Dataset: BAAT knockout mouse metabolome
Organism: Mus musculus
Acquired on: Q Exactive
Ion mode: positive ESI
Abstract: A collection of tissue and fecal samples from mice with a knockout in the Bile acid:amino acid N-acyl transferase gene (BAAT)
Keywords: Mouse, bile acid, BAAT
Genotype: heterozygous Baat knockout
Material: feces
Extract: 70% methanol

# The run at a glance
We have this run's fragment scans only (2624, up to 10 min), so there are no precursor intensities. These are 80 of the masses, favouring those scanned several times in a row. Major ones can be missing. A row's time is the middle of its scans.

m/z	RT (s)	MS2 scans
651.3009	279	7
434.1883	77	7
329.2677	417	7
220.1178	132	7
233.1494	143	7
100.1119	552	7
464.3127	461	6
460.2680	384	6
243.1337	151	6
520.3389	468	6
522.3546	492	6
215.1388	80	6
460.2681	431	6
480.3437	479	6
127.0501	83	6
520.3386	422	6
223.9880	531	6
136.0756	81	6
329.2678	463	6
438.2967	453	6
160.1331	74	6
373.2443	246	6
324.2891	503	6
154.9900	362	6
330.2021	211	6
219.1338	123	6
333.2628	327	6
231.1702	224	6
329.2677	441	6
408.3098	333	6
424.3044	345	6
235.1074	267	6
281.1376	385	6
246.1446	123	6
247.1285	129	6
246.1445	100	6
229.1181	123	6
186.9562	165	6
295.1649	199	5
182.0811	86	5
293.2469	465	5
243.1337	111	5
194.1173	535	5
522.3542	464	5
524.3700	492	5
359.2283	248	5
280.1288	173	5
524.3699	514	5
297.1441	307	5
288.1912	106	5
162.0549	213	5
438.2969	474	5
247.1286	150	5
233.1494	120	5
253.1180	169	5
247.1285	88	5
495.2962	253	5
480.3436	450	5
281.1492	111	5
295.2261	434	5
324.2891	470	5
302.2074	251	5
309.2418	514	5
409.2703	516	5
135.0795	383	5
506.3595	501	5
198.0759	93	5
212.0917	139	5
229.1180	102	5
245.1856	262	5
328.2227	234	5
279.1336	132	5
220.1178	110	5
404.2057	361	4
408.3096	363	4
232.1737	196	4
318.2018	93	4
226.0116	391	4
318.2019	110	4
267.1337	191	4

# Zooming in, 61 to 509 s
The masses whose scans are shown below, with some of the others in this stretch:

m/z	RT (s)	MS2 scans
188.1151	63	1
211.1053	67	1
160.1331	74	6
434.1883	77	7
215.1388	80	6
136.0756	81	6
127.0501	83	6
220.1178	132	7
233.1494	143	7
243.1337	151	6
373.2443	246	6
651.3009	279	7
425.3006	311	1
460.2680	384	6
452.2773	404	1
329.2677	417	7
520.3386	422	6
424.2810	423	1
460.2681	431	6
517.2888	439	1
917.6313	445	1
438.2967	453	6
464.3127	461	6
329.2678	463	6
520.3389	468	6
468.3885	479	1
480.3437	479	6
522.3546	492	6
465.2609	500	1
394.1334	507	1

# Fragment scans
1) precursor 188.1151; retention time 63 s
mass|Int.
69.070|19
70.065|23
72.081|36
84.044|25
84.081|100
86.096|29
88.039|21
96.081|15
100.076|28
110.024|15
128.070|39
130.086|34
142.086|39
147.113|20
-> The ion is C9H15N3Na+. This ion alone may not settle the call.

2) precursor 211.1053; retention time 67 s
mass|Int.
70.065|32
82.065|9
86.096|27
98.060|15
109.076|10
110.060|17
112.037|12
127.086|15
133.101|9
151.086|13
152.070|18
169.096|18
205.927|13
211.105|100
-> Small ions: 98.060 C5H8NO+, 86.096 C5H12N+, 82.065 C5H8N+, 70.065 C4H8N+. Formula: undetermined. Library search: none.

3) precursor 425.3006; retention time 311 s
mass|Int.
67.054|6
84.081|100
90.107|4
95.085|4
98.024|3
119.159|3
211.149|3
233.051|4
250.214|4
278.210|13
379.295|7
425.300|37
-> The ion is C23H41N2O5+. (p = 0.99).
Peak formulas, by exact mass:
  m/z 425.300 C23H41N2O5+ (precursor)
  m/z 379.295 C22H39N2O3+ (loss of CH2O2)
  m/z 278.210 C17H28NO2+ (loss of C6H13NO3)
  m/z 95.085 C7H11+
  m/z 84.081 C5H10N+
  m/z 67.054 C5H7+

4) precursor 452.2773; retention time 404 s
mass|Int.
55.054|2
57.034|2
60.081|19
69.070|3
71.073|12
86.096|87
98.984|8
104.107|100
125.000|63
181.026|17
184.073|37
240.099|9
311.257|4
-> lysophosphatidylcholine; LPC 13:1; C21H42NO7P; [M+H]+.
Peak formulas, by exact mass:
  m/z 311.257 C19H35O3+ (loss of C2H8NO4P)
  m/z 240.099 C8H19NO5P+
  m/z 184.073 C5H15NO4P+
  m/z 181.026 C5H10O5P+
  m/z 125.000 C2H6O4P+
  m/z 104.107 C5H14NO+
  m/z 98.984 H4O4P+
  m/z 86.096 C5H12N+
  m/z 60.081 C3H10N+

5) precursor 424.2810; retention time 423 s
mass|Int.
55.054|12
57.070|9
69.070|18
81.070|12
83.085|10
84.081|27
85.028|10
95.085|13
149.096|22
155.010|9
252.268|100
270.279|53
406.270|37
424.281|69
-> C20H43NO6P+; most likely C20H42NO6P as [M+H]+. No structure assigned. (p = 0.85). Class: Glycerophospholipids.
Peak formulas, by exact mass:
  m/z 424.281 C20H43NO6P+ (precursor)
  m/z 406.270 C20H41NO5P+ (loss of H2O)
  m/z 270.279 C17H36NO+ (loss of C3H7O5P)
  m/z 252.268 C17H34N+ (loss of C3H9O6P)
  m/z 155.010 C3H8O5P+
  m/z 149.096 C10H13O+
  m/z 95.085 C7H11+
  m/z 85.028 C4H5O2+
  m/z 84.081 C5H10N+
  m/z 83.085 C6H11+
  m/z 81.070 C6H9+
  m/z 69.070 C5H9+
  m/z 57.070 C4H9+
  m/z 55.054 C4H7+

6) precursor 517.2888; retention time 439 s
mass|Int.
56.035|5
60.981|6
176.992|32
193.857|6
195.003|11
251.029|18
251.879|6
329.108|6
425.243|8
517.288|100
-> A weak lead: LPG O-18:2, C24H47O8P, [M+Na]+. (p = 0.64).
Peak formulas, by exact mass:
  m/z 517.288 C24H47NaO8P+ (precursor)
  m/z 251.029 C6H13NaO7P+
  m/z 195.003 C3H9NaO6P+
  m/z 176.992 C3H7NaO5P+

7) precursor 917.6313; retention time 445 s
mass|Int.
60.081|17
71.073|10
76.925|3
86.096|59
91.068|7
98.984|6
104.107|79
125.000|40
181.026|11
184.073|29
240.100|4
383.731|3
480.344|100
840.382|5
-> Small ions: 104.107 C5H14NO+, 86.096 C5H12N+, 60.081 C3H10N+. Formula: undetermined. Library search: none.

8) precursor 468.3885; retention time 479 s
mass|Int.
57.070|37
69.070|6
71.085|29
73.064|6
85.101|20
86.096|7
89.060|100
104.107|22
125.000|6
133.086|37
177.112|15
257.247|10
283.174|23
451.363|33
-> The ion is C24H54NO7+. (p = 0.91). Class: Organooxygen compounds.
Peak formulas, by exact mass:
  m/z 451.363 C24H51O7+ (loss of NH3)
  m/z 283.174 C12H27O7+ (loss of C12H27N)
  m/z 257.247 C16H33O2+
  m/z 85.101 C6H13+
  m/z 73.064 C4H9O+
  m/z 71.085 C5H11+
  m/z 69.070 C5H9+
  m/z 57.070 C4H9+

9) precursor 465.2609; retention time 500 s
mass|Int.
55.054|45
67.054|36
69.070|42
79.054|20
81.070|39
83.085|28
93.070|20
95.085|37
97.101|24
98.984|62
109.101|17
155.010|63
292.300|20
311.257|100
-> Small ions: 109.101 C8H13+, 97.101 C7H13+, 95.085 C7H11+, 93.070 C7H9+, 83.085 C6H11+, 81.070 C6H9+, 79.054 C6H7+, 69.070 C5H9+, 67.054 C5H7+, 55.054 C4H7+. Formula: undetermined. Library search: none.

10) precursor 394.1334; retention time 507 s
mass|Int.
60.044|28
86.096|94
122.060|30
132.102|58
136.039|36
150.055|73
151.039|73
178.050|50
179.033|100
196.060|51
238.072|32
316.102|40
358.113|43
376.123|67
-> The ion is C15H24NO11+. (p = 1.00).
Peak formulas, by exact mass:
  m/z 376.123 C15H22NO10+ (loss of H2O)
  m/z 358.113 C15H20NO9+ (loss of 2 H2O)
  m/z 316.102 C13H18NO8+ (loss of C2H6O3)
  m/z 196.060 C9H10NO4+ (loss of C6H14O7)
  m/z 179.033 C9H7O4+
  m/z 178.050 C9H8NO3+
  m/z 151.039 C8H7O3+
  m/z 150.055 C8H8NO2+
  m/z 136.039 C7H6NO2+
  m/z 132.102 C6H14NO2+
  m/z 122.060 C7H8NO+
  m/z 86.096 C5H12N+
  m/z 60.044 C2H6NO+

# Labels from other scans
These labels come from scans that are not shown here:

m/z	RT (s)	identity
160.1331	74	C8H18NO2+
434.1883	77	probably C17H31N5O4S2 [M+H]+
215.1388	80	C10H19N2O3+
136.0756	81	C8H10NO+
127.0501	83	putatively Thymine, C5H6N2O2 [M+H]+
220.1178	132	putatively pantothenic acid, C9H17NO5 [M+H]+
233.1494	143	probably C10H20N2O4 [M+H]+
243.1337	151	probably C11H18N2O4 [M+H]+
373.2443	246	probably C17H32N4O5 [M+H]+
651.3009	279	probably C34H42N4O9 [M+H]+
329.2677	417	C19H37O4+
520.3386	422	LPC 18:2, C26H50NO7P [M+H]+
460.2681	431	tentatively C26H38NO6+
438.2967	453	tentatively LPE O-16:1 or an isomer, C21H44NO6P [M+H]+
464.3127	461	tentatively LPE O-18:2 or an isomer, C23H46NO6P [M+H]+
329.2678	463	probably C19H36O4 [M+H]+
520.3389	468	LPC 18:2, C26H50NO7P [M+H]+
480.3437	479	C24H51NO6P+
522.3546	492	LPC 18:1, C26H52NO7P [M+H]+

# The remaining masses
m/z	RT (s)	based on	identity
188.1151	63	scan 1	probably C9H15N3Na+
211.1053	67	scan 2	unknown
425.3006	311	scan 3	C23H41N2O5+
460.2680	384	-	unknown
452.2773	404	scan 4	LPC 13:1, C21H42NO7P [M+H]+
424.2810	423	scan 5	probably C20H42NO6P [M+H]+
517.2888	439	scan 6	tentatively LPG O-18:2, C24H47O8P [M+Na]+
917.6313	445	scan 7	unknown
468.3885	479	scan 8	C24H54NO7+, in a PEG-type series, so probably a contaminant
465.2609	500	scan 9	unknown
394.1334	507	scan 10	C15H24NO11+